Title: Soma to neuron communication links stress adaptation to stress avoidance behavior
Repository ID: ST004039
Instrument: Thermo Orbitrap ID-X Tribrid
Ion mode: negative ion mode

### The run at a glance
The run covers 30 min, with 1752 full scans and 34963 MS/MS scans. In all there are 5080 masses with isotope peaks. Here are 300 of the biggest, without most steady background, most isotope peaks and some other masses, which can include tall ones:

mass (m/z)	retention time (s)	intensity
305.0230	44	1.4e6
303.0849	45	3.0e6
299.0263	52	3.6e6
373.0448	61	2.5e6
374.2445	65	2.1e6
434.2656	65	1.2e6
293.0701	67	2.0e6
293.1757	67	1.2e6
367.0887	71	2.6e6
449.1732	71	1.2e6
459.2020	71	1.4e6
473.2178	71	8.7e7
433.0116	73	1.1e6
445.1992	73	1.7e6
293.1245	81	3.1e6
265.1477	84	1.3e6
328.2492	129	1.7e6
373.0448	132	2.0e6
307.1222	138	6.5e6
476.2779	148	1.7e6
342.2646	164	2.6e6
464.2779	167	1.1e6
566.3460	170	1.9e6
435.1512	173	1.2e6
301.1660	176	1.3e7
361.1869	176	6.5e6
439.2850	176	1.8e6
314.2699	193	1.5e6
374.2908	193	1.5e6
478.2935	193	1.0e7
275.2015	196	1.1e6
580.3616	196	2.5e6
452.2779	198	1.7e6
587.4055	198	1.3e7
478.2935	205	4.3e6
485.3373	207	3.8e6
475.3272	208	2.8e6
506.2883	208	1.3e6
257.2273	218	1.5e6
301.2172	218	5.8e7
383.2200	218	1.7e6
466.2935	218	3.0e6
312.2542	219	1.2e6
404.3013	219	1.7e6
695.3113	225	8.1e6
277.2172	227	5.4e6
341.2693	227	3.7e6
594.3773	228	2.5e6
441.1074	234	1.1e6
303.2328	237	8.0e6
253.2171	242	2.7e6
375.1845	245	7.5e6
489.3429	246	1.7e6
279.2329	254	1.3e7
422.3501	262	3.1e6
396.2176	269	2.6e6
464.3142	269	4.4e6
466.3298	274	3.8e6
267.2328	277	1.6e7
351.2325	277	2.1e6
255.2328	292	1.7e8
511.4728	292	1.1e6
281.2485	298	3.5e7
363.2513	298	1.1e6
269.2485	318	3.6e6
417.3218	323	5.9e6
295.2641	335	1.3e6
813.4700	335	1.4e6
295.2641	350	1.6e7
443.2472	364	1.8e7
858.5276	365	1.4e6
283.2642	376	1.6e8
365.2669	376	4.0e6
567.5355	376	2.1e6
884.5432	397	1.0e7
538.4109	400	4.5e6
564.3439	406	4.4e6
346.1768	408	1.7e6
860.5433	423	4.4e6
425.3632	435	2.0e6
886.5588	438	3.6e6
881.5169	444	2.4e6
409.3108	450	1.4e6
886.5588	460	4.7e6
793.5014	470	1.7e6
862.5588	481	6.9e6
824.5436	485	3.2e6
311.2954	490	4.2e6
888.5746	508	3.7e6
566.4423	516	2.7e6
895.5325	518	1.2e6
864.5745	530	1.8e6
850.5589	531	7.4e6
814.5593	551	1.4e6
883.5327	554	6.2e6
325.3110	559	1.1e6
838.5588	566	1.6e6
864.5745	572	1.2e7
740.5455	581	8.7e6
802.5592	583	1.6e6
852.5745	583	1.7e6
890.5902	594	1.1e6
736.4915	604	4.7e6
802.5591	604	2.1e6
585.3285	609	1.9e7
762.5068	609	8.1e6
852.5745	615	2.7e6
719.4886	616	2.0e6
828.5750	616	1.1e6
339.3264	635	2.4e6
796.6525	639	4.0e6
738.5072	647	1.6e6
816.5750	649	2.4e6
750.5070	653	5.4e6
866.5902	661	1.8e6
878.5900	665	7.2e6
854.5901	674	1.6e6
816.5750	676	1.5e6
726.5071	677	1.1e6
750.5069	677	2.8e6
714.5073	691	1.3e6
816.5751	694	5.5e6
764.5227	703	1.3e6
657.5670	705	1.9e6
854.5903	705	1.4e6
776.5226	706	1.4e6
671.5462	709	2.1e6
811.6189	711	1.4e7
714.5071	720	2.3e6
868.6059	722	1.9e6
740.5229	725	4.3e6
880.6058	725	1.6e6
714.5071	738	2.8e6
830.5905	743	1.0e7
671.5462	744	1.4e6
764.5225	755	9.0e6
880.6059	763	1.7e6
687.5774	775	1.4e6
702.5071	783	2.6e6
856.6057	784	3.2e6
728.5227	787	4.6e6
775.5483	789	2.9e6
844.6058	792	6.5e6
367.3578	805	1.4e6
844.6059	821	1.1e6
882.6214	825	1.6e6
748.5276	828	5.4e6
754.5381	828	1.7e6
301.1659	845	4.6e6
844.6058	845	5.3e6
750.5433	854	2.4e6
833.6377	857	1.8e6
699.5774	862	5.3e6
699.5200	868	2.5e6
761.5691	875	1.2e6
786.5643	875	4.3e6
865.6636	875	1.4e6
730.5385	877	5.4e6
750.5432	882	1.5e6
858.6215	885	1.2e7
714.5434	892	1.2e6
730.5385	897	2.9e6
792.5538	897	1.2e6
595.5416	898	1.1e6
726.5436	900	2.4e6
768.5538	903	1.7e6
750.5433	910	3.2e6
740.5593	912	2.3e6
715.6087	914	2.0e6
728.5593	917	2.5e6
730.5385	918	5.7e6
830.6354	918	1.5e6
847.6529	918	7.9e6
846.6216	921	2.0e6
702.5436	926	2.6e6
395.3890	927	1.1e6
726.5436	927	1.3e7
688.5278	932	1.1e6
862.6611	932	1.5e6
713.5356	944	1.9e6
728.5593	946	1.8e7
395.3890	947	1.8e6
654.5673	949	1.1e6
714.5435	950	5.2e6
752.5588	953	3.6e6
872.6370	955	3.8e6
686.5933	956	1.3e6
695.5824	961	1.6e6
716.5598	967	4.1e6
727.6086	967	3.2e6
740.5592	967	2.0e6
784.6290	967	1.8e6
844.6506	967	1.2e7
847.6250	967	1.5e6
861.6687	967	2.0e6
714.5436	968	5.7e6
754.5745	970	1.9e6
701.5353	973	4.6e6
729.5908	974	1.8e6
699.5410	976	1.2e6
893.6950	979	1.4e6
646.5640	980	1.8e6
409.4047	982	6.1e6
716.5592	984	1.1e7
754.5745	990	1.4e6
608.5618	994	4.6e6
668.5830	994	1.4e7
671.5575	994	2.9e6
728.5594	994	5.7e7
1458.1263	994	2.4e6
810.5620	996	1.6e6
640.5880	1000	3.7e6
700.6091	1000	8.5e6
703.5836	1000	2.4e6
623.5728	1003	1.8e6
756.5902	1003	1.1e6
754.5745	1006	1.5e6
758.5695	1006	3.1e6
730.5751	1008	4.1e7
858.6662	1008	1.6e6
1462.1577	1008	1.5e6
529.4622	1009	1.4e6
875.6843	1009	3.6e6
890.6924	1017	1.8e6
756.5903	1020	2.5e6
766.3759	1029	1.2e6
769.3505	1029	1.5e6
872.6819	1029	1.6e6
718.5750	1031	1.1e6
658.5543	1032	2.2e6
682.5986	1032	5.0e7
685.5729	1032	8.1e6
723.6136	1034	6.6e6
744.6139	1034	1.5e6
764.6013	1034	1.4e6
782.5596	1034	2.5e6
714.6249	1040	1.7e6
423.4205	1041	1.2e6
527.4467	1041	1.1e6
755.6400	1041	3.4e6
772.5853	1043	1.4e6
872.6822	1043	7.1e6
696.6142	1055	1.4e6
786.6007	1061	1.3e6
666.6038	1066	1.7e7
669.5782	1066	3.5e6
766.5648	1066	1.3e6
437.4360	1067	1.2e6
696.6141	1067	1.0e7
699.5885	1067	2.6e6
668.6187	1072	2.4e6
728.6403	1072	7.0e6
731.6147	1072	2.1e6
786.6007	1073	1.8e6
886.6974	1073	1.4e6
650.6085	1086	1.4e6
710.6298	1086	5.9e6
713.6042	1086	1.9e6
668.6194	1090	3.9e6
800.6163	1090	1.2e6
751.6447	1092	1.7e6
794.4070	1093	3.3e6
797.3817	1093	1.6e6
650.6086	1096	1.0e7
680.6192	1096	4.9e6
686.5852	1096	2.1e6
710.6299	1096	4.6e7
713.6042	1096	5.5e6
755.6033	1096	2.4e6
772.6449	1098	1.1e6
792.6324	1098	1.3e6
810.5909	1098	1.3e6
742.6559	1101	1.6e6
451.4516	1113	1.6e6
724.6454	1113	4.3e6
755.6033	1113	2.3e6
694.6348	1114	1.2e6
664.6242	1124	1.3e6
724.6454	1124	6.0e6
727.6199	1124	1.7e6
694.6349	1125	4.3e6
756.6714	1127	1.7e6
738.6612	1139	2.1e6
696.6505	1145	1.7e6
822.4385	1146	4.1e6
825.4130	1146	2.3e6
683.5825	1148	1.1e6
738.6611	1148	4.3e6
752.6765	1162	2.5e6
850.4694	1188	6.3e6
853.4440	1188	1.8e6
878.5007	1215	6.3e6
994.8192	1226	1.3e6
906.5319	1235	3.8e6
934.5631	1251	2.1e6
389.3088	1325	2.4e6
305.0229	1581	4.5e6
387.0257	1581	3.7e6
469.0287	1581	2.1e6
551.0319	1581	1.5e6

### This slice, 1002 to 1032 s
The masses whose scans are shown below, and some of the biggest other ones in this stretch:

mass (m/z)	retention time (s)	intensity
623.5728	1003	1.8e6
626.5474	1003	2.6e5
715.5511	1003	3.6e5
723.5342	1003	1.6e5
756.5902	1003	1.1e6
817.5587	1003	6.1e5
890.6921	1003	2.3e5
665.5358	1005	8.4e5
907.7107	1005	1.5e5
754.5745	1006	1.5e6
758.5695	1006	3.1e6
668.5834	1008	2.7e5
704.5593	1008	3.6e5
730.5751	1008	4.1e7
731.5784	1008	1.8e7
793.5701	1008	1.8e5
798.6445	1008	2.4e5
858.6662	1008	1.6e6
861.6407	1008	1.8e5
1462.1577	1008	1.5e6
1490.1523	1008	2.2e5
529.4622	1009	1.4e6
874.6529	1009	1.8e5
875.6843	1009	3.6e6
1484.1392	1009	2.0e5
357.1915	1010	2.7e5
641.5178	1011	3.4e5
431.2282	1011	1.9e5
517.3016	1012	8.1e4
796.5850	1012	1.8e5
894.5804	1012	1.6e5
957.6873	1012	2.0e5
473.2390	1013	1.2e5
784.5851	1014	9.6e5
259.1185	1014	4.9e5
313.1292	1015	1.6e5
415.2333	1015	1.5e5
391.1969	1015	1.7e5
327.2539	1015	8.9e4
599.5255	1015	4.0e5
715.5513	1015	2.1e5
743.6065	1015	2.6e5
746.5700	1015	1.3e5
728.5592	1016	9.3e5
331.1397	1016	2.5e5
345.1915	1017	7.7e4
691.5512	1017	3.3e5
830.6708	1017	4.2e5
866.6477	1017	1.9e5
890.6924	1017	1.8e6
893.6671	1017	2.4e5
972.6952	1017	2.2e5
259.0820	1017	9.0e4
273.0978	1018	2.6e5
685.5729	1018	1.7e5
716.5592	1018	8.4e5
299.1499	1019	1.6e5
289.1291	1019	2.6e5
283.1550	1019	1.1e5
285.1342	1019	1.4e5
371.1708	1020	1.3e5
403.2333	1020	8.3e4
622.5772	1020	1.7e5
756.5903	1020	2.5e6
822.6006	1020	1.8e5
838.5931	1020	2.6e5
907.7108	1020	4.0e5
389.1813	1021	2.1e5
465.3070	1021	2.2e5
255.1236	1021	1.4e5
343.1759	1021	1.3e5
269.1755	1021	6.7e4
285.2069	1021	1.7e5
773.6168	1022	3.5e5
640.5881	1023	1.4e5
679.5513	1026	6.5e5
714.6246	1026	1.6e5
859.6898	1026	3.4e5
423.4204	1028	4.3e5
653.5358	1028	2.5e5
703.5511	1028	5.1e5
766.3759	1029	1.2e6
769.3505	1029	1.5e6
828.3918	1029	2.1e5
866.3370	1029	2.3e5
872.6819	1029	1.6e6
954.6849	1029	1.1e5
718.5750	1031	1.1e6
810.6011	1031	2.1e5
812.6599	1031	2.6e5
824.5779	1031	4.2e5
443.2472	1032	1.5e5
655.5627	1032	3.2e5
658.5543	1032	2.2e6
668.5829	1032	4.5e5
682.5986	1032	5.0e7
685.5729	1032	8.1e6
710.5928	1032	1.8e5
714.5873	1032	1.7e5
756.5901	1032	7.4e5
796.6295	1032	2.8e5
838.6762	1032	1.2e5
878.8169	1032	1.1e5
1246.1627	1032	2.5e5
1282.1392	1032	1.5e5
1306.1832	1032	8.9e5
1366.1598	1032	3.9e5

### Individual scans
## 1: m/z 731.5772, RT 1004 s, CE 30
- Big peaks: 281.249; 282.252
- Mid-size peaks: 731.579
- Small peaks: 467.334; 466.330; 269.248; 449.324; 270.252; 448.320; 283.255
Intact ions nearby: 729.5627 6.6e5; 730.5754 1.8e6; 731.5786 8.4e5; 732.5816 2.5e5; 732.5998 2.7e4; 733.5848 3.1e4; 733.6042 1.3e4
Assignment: Probably PE O-36:1, C41H82NO7P, as [M-H]-. The selected precursor is its M+1 isotope peak.

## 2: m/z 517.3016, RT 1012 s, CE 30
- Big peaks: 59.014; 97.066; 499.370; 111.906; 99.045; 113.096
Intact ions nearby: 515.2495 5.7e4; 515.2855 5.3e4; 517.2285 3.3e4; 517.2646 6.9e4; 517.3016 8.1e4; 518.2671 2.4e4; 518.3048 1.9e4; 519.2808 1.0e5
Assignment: Best ion formula, uncertain: C26H45O10-. The spectrum may be mixed.
Peak assignments:
  99.045 = C5H7O2-
  97.066 = C6H9O-
  59.014 = C2H3O2-

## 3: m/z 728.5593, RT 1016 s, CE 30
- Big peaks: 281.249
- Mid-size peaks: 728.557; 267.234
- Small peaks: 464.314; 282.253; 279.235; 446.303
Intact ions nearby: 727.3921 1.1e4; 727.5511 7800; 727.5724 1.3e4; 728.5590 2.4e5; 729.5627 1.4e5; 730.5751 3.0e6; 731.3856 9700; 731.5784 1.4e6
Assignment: Lipid PE O-36:2 (C41H80NO7P, [M-H]-), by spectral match. Only the total of carbons and double bonds is known.
Peak assignments:
  728.557 = C41H79NO7P- (precursor)
  464.314 = C23H47NO6P-
  281.249 = C18H33O2-

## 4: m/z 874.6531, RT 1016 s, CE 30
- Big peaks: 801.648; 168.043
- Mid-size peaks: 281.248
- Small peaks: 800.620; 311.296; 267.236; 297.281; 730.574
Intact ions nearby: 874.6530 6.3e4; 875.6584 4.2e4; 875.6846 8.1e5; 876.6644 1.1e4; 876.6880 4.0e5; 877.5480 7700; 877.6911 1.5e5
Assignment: Level 3: PC 18:1_20:0 | C46H90NO8P | [M+CH3COO]-. Chain lengths come from the fragments; sn-positions and double-bond positions are open.
Peak assignments:
  311.296 = C20H39O2-
  281.248 = C18H33O2-
  168.043 = C4H11NO4P-

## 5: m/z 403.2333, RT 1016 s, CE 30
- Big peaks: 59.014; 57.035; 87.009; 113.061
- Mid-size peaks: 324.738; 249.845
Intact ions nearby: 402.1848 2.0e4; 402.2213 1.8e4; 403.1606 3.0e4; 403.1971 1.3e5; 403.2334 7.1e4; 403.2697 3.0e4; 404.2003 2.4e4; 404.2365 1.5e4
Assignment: The ion is C20H35O8-.
Peak assignments:
  113.061 = C6H9O2-
  87.009 = C3H3O3-
  59.014 = C2H3O2-
  57.035 = C3H5O-

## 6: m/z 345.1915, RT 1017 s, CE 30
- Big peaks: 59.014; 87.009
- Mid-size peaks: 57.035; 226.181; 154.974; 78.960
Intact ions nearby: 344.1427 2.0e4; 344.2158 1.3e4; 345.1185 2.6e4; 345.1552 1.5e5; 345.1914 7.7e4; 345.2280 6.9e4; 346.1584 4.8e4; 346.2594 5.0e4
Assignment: The ion is C17H29O7-.
Peak assignments:
  87.009 = C3H3O3-
  59.014 = C2H3O2-
  57.035 = C3H5O-

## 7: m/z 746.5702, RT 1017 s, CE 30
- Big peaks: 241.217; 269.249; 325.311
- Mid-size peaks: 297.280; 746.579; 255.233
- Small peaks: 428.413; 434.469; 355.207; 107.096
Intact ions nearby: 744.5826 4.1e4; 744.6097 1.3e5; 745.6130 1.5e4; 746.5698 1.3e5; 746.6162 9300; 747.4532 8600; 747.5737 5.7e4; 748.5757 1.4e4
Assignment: Likely formula C41H82NO8P ([M-H]-, ion C41H81NO8P-). Class: Glycerophospholipids.
Peak assignments:
  325.311 = C21H41O2-
  297.280 = C19H37O2-
  269.249 = C17H33O2-
  255.233 = C16H31O2-
  241.217 = C15H29O2-

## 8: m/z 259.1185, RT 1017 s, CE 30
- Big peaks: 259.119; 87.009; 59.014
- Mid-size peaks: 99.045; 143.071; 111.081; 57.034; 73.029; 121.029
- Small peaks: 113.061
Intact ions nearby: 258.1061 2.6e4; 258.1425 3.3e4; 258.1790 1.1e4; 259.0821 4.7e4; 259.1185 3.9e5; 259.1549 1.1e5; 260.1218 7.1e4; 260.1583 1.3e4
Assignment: The ion is C12H19O6-.
Peak assignments:
  259.119 = C12H19O6- (precursor)
  143.071 = C7H11O3-
  121.029 = C7H5O2-
  113.061 = C6H9O2-
  111.081 = C7H11O-
  99.045 = C5H7O2-
  87.009 = C3H3O3-
  73.029 = C3H5O2-
  59.014 = C2H3O2-
  57.034 = C3H5O-

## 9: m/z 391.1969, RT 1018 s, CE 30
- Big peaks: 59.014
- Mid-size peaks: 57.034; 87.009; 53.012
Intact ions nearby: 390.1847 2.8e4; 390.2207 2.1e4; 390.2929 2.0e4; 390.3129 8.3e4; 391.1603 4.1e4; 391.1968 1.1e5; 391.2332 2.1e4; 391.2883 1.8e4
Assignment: The ion is C18H31O9-.
Peak assignments:
  87.009 = C3H3O3-
  59.014 = C2H3O2-
  57.034 = C3H5O-

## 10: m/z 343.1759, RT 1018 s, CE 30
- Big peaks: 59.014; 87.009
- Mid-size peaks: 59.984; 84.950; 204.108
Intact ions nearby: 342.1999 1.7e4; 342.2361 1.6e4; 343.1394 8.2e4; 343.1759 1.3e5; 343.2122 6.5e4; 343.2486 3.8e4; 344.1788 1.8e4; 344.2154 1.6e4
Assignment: The ion is C17H27O7-.
Peak assignments:
  87.009 = C3H3O3-
  59.014 = C2H3O2-

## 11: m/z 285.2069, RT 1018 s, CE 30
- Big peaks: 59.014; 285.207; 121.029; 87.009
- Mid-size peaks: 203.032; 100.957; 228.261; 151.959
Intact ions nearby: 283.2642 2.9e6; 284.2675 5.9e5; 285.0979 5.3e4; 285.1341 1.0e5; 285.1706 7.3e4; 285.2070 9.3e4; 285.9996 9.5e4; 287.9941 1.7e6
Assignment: The ion is C16H29O4-.
Peak assignments:
  285.207 = C16H29O4- (precursor)
  121.029 = C7H5O2-
  87.009 = C3H3O3-
  59.014 = C2H3O2-

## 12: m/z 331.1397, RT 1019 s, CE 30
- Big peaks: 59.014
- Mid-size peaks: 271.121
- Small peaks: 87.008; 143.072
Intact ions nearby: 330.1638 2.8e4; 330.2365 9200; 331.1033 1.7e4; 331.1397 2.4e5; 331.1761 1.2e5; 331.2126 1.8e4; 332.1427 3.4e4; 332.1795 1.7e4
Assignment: The ion is C15H23O8-.
Peak assignments:
  143.072 = C7H11O3-
  87.008 = C3H3O3-
  59.014 = C2H3O2-

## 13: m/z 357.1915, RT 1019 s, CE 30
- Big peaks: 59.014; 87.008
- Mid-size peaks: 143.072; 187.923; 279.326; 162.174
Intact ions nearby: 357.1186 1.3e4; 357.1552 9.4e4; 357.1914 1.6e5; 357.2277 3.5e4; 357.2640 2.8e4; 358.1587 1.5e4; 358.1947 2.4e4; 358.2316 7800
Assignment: The ion is C18H29O7-.
Peak assignments:
  143.072 = C7H11O3-
  87.008 = C3H3O3-
  59.014 = C2H3O2-

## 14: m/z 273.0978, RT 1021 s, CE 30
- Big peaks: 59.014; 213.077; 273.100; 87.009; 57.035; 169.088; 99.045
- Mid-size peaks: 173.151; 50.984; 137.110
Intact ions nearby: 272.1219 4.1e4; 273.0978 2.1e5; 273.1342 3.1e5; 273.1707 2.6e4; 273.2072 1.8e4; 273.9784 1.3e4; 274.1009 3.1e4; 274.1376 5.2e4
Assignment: The ion is C12H17O7-.
Peak assignments:
  273.100 = C12H17O7- (precursor)
  213.077 = C10H13O5- (C2H4O2 lost)
  169.088 = C9H13O3-
  99.045 = C5H7O2-
  87.009 = C3H3O3-
  59.014 = C2H3O2-
  57.035 = C3H5O-

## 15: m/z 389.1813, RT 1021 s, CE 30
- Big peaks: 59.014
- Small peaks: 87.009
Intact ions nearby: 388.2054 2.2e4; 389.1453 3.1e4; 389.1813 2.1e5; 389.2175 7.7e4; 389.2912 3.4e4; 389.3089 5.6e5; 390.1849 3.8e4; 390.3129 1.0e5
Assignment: The ion is C18H29O9-.
Peak assignments:
  87.009 = C3H3O3-
  59.014 = C2H3O2-

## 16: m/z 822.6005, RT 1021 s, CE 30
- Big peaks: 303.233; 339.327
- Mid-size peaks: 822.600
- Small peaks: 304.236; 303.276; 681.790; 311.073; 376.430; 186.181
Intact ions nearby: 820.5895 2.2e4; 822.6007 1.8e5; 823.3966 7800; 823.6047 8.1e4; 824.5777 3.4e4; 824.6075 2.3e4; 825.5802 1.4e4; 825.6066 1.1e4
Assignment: Likely formula C47H86NO8P ([M-H]-, ion C47H85NO8P-).
Peak assignments:
  822.600 = C47H85NO8P- (precursor)
  339.327 = C22H43O2-
  303.233 = C20H31O2-

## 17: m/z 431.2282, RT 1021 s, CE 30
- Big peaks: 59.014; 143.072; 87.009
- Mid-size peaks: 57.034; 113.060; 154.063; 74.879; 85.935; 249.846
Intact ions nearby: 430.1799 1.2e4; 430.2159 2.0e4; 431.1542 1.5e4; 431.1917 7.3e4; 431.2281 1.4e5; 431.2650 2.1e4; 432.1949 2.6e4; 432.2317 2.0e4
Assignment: The ion is C21H35O9-.
Peak assignments:
  154.063 = C8H10O3-•
  143.072 = C7H11O3-
  113.060 = C6H9O2-
  87.009 = C3H3O3-
  59.014 = C2H3O2-
  57.034 = C3H5O-

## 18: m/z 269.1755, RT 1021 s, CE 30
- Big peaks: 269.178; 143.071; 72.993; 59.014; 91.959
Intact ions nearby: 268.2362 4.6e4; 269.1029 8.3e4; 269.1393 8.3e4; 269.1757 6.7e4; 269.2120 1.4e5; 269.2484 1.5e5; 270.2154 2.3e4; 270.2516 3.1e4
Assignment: The ion is C15H25O4-.
Peak assignments:
  269.178 = C15H25O4- (precursor)
  143.071 = C7H11O3-
  72.993 = C2HO3-
  59.014 = C2H3O2-

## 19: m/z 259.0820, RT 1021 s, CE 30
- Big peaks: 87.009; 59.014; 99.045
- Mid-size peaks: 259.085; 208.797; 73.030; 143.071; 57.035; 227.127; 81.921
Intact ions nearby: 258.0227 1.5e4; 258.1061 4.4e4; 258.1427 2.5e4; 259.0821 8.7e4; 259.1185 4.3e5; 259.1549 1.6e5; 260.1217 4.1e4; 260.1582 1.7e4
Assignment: The ion is C11H15O7-.
Peak assignments:
  259.085 = C11H15O7- (precursor)
  143.071 = C7H11O3-
  99.045 = C5H7O2-
  87.009 = C3H3O3-
  73.030 = C3H5O2-
  59.014 = C2H3O2-
  57.035 = C3H5O-

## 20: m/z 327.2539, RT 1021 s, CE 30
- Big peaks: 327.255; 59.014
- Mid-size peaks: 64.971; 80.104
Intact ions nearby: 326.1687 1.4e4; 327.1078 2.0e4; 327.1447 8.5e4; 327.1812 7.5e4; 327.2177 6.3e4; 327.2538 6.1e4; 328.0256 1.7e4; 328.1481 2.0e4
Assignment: Best ion formula, uncertain: C19H35O4-. The spectrum may be mixed.
Peak assignments:
  327.255 = C19H35O4- (precursor)
  59.014 = C2H3O2-

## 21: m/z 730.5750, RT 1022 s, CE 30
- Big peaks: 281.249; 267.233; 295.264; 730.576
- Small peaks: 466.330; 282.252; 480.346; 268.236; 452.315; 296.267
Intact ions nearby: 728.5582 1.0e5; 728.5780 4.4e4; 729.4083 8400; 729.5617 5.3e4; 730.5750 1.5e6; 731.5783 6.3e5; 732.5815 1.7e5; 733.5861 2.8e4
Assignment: The ion is C41H81NO7P-. Class: Glycerophospholipids.
Peak assignments:
  730.576 = C41H81NO7P- (precursor)
  480.346 = C24H51NO6P-
  466.330 = C23H49NO6P-
  452.315 = C22H47NO6P-
  295.264 = C19H35O2-
  281.249 = C18H33O2-
  267.233 = C17H31O2-

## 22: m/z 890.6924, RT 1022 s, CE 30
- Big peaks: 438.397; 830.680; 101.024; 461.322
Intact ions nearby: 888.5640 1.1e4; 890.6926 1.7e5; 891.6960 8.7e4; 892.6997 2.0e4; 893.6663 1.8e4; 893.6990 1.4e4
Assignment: Best ion formula, uncertain: C49H96NO12-.

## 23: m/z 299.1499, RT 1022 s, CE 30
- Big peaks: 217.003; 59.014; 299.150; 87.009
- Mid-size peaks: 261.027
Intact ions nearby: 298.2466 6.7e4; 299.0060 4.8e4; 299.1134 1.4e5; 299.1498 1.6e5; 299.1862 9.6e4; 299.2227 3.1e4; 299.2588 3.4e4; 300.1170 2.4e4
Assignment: Best ion formula, uncertain: C15H23O6-. This scan alone may not settle the call. The spectrum may be mixed.

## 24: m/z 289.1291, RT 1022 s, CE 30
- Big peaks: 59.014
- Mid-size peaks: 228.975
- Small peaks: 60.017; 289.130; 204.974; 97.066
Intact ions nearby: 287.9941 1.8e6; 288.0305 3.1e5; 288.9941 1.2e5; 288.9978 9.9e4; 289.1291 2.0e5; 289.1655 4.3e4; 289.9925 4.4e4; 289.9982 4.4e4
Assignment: The ion is C13H21O7-. This scan alone may not settle the call. The spectrum may be mixed.
Peak assignments:
  289.130 = C13H21O7- (precursor)
  97.066 = C6H9O-
  59.014 = C2H3O2-

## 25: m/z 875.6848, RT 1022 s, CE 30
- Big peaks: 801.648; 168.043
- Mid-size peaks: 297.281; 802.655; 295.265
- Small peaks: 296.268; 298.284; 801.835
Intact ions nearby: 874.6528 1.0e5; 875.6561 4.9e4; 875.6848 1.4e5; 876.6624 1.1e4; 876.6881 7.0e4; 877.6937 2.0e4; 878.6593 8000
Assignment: Probably SM 41:1;O3, C46H93N2O7P, as [M+CH3COO]-.
Peak assignments:
  801.648 = C45H90N2O7P- (C3H6O2 lost)
  297.281 = C19H37O2-
  295.265 = C19H35O2-
  168.043 = C4H11NO4P-

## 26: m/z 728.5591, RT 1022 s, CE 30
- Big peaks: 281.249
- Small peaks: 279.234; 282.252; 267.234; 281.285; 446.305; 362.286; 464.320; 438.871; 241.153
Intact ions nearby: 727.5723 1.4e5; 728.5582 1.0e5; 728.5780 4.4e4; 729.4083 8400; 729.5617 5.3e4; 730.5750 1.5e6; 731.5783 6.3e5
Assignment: The ion is C41H79NO7P-. Class: Glycerophospholipids.
Peak assignments:
  362.286 = C26H36N-
  281.285 = C19H37O-
  281.249 = C18H33O2-
  267.234 = C17H31O2-

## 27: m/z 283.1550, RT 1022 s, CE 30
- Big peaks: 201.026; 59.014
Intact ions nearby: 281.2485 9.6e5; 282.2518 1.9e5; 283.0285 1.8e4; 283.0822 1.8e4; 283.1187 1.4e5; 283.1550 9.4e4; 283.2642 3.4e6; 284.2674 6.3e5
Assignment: Best ion formula, uncertain: C15H23O5-. This scan alone may not settle the call. The spectrum may be mixed.

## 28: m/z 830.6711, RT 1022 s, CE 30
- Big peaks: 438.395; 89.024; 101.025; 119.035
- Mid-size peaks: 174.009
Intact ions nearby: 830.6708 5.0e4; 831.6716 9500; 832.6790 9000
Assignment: Comes out with scan 22, and the two masses fit one molecule, C47H93NO10, as [M+CH3COO]- there and [M-H]- here. So this ion is probably C47H92NO10-.
Peak assignments:
  438.395 = C27H52NO3-
  119.035 = C4H7O4-
  101.025 = C4H5O3-
  89.024 = C3H5O3-

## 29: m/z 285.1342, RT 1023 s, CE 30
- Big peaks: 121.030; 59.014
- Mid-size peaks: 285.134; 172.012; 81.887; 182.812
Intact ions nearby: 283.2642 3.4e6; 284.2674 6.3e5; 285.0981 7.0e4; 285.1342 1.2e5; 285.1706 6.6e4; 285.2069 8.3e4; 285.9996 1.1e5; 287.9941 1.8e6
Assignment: Best ion formula, uncertain: C14H21O6-. The spectrum may be mixed.
Peak assignments:
  285.134 = C14H21O6- (precursor)
  121.030 = C7H5O2-
  59.014 = C2H3O2-

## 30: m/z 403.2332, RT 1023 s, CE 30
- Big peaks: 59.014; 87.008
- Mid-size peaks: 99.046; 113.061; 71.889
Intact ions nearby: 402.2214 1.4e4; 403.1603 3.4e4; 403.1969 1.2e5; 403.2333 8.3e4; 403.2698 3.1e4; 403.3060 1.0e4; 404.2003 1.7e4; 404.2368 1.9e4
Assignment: The ion is C20H35O8-.
Peak assignments:
  113.061 = C6H9O2-
  99.046 = C5H7O2-
  87.008 = C3H3O3-
  59.014 = C2H3O2-

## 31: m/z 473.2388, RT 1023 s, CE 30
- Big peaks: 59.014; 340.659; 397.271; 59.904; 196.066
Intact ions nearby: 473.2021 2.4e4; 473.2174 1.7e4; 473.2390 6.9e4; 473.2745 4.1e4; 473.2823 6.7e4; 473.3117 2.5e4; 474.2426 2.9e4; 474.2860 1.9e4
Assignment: Best ion formula, uncertain: C23H37O10-. This ion alone may not settle the call. The spectrum may be mixed.

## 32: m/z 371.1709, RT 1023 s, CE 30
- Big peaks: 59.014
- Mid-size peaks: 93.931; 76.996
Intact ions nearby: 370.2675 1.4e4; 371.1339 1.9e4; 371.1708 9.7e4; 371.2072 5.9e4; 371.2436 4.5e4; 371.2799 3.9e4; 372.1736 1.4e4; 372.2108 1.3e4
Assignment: The ion is C18H27O8-. This scan alone may not settle the call. The spectrum may be mixed.
Peak assignments:
  59.014 = C2H3O2-

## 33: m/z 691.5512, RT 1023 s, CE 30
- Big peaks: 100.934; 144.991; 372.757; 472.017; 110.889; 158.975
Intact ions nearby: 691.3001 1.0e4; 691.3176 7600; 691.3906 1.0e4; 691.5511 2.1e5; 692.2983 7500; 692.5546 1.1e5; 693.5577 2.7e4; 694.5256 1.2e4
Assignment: Likely inorganic or metal-containing ion.

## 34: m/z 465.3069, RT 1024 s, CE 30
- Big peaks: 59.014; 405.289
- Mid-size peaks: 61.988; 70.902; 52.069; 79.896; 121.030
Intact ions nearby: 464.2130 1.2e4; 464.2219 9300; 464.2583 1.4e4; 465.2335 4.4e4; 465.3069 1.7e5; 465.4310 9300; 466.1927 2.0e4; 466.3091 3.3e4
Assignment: Formula candidates: C24H41N4O5-, score 0.12. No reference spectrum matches.

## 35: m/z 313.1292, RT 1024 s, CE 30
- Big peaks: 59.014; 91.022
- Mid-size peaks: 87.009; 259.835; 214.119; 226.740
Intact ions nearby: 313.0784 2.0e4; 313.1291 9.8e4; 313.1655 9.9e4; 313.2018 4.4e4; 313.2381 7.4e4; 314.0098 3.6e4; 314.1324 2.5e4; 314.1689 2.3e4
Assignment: Best ion formula, uncertain: C15H21O7-. This ion alone may not settle the call. The spectrum may be mixed.
Peak assignments:
  87.009 = C3H3O3-
  59.014 = C2H3O2-

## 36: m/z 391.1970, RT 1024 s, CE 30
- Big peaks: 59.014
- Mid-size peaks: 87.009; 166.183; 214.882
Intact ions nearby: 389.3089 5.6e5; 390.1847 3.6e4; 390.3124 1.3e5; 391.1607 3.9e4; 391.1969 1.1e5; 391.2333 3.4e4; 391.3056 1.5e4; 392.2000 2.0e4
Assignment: Best ion formula, uncertain: C18H31O9-. The spectrum may be mixed.
Peak assignments:
  87.009 = C3H3O3-
  59.014 = C2H3O2-

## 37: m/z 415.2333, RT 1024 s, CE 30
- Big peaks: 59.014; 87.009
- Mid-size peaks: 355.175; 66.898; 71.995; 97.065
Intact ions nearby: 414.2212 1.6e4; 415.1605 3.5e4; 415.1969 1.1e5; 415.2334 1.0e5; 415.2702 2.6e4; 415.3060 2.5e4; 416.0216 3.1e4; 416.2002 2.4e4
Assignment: Best ion formula, uncertain: C21H35O8-. The spectrum may be mixed.
Peak assignments:
  355.175 = C18H27O7- (C3H8O lost)
  97.065 = C6H9O-
  87.009 = C3H3O3-
  59.014 = C2H3O2-

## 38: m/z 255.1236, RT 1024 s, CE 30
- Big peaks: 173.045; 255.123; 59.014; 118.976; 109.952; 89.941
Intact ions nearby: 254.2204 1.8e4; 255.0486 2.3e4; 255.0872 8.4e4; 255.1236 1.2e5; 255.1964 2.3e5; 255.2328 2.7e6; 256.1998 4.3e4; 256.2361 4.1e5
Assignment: Best ion formula, uncertain: C13H19O5-. The spectrum may be mixed.
Peak assignments:
  255.123 = C13H19O5- (precursor)
  173.045 = C7H9O5- (C6H10 lost)
  59.014 = C2H3O2-

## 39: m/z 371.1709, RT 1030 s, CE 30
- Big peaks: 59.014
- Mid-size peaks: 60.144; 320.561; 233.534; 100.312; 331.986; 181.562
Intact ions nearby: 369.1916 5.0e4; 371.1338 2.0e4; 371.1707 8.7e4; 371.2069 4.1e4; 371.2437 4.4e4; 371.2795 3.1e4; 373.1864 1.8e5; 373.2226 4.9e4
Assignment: The ion is C18H27O8-. This scan alone may not settle the call. Much of the strong signal is not assigned to this ion. The spectrum may be mixed.

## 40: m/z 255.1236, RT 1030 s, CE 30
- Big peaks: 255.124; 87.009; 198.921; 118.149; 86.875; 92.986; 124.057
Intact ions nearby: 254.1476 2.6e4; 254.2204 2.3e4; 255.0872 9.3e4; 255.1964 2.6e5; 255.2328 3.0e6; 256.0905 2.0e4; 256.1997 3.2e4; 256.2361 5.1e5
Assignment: Best ion formula, uncertain: C13H19O5-. This scan alone may not settle the call. The spectrum may be mixed.

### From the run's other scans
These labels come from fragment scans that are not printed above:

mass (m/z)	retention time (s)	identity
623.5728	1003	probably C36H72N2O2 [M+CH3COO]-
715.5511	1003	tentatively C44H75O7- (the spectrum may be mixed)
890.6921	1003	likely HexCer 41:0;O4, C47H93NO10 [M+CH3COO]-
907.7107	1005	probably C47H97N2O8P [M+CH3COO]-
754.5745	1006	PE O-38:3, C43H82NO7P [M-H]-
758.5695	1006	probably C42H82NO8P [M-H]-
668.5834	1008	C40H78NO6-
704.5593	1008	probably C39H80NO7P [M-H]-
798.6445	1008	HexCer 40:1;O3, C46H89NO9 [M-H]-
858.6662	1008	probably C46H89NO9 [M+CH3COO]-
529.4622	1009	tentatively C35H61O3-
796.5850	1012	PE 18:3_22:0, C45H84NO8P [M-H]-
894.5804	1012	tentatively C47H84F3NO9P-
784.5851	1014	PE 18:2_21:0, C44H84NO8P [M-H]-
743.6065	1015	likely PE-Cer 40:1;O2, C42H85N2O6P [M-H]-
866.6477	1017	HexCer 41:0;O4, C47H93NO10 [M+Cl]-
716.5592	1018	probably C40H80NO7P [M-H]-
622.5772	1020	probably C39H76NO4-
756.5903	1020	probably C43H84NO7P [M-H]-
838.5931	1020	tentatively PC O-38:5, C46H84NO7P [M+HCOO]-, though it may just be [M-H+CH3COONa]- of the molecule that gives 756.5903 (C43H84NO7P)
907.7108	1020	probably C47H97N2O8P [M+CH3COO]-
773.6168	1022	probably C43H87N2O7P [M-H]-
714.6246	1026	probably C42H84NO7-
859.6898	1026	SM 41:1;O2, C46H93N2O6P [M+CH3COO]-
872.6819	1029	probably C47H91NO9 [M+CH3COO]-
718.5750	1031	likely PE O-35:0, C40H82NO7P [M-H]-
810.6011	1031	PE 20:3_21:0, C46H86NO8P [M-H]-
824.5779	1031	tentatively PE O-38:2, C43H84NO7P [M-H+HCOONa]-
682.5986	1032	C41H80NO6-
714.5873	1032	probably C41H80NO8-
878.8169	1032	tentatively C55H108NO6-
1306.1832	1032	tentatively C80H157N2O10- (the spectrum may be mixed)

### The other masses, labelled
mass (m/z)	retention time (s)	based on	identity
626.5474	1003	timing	probably [M+NO3]- of the molecule that gives 623.5728 (C36H72N2O2)
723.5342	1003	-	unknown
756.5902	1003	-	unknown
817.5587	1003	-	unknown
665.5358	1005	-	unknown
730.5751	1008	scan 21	C41H81NO7P-, which with 793.5701, 1462.1577 and 1484.1392 fits [M-H]- of C41H82NO7P
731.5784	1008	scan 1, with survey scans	probably an isotope peak of 730.5751
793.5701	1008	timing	probably [M+NO3]- of the molecule that gives 730.5751 (C41H82NO7P)
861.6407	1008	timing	probably [M+NO3]- of the molecule that gives 798.6445 (HexCer 40:1;O3)
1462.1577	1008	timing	probably [2M-H]- of the molecule that gives 730.5751 (C41H82NO7P)
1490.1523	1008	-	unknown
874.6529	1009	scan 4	PC 18:1_20:0, C46H90NO8P [M+CH3COO]-
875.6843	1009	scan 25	likely SM 41:1;O3, C46H93N2O7P [M+CH3COO]-
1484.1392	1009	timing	probably [2M+Na-2H]- of the molecule that gives 730.5751 (C41H82NO7P)
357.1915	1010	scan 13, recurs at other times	C18H29O7- (perhaps background, or a peak's tail)
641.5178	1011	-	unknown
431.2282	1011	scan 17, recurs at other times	C21H35O9- (perhaps background, or a peak's tail)
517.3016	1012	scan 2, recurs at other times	tentatively C26H45O10- (the spectrum may be mixed) (perhaps background, or a peak's tail)
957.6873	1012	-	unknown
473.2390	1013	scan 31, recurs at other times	tentatively C23H37O10- (the spectrum may be mixed) (perhaps background, or a peak's tail)
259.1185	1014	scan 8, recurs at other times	C12H19O6- (perhaps background, or a peak's tail)
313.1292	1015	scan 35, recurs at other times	tentatively C15H21O7- (the spectrum may be mixed) (perhaps background, or a peak's tail)
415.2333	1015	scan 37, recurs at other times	tentatively C21H35O8- (the spectrum may be mixed) (perhaps background, or a peak's tail)
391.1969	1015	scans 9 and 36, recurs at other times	C18H31O9- (perhaps background, or a peak's tail)
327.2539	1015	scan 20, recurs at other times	tentatively C19H35O4- (the spectrum may be mixed) (perhaps background, or a peak's tail)
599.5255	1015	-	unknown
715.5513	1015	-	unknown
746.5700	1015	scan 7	probably C41H82NO8P [M-H]-
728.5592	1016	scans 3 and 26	putatively PE O-36:2, C41H80NO7P [M-H]-
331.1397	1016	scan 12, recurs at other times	C15H23O8- (perhaps background, or a peak's tail)
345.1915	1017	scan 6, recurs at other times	C17H29O7- (perhaps background, or a peak's tail)
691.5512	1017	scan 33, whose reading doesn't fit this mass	unknown
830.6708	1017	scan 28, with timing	probably [M-H]- of the molecule that gives 866.6477 (HexCer 41:0;O4)
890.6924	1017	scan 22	tentatively C49H96NO12-
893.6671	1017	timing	probably [M+NO3]- of the molecule that gives 866.6477 (HexCer 41:0;O4)
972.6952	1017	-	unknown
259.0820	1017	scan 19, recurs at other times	C11H15O7- (perhaps background, or a peak's tail)
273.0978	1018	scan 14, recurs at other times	C12H17O7- (perhaps background, or a peak's tail)
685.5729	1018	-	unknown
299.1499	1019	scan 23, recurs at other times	tentatively C15H23O6- (the spectrum may be mixed) (perhaps background, or a peak's tail)
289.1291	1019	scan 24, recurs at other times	probably C13H21O7- (the spectrum may be mixed) (perhaps background, or a peak's tail)
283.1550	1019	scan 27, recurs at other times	tentatively C15H23O5- (the spectrum may be mixed) (perhaps background, or a peak's tail)
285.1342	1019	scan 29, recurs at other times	tentatively C14H21O6- (the spectrum may be mixed) (perhaps background, or a peak's tail)
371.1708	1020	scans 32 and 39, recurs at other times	probably C18H27O8- (the spectrum may be mixed) (perhaps background, or a peak's tail)
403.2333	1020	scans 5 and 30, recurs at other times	C20H35O8- (perhaps background, or a peak's tail)
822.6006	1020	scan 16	probably C47H86NO8P [M-H]-
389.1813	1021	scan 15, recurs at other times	C18H29O9- (perhaps background, or a peak's tail)
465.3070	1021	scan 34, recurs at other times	unknown (perhaps background, or a peak's tail)
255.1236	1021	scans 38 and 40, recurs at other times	tentatively C13H19O5- (the spectrum may be mixed) (perhaps background, or a peak's tail)
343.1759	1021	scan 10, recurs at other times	C17H27O7- (perhaps background, or a peak's tail)
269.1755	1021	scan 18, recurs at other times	C15H25O4- (perhaps background, or a peak's tail)
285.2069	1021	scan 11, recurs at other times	C16H29O4- (perhaps background, or a peak's tail)
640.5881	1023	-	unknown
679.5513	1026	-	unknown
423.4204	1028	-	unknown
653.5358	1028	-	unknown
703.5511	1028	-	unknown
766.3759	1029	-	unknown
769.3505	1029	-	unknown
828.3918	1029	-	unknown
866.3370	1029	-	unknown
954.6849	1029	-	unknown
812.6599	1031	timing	probably [M-H]- of the molecule that gives 872.6819 (C47H91NO9)
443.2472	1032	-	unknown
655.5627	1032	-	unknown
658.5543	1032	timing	probably [M+Cl]- of the molecule that gives 682.5986 (C39H77NO4)
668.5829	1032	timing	probably [M+HCOO]- of the molecule that gives 682.5986 (C39H77NO4)
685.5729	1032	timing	probably [M+NO3]- of the molecule that gives 682.5986 (C39H77NO4)
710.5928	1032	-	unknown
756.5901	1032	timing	probably [M-H]- of the molecule that gives 824.5779 (tentatively PE O-38:2)
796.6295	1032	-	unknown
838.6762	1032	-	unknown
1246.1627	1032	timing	probably [2M-H]- of the molecule that gives 682.5986 (C39H77NO4)
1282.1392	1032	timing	probably [M+Cl]- of the molecule that gives 1306.1832 (tentatively C78H154N2O8)
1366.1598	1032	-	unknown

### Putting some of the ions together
- At 1003 s, 2 masses probably come from one molecule, C36H72N2O2: 623.5728 [M+CH3COO]- and 626.5474 [M+NO3]-.
- At 1008 s, 2 masses probably come from one molecule, HexCer 40:1;O3 (C46H89NO9): 798.6445 [M-H]- and 861.6407 [M+NO3]-.
- At 1008 s, 4 masses probably come from one molecule, C41H82NO7P: 730.5751 [M-H]-, 793.5701 [M+NO3]-, 1462.1577 [2M-H]- and 1484.1392 [2M+Na-2H]-.
- At 1017 s, 3 masses probably come from one molecule, HexCer 41:0;O4 (C47H93NO10): 866.6477 [M+Cl]-, 830.6708 [M-H]- and 893.6671 [M+NO3]-.
- At 1029 s, 2 masses probably come from one molecule, C47H91NO9: 872.6819 [M+CH3COO]- and 812.6599 [M-H]-.
- At 1031 s, 2 masses probably come from one molecule, tentatively PE O-38:2 (C43H84NO7P): 824.5779 [M-H+HCOONa]- and 756.5901 [M-H]-.
- At 1032 s, 5 masses probably come from one molecule, C39H77NO4: 682.5986 [M+CH3COO]-, 668.5829 [M+HCOO]-, 658.5543 [M+Cl]-, 685.5729 [M+NO3]- and 1246.1627 [2M-H]-.
- At 1032 s, 2 masses probably come from one molecule, C78H154N2O8: 1306.1832 [M+CH3COO]- and 1282.1392 [M+Cl]-.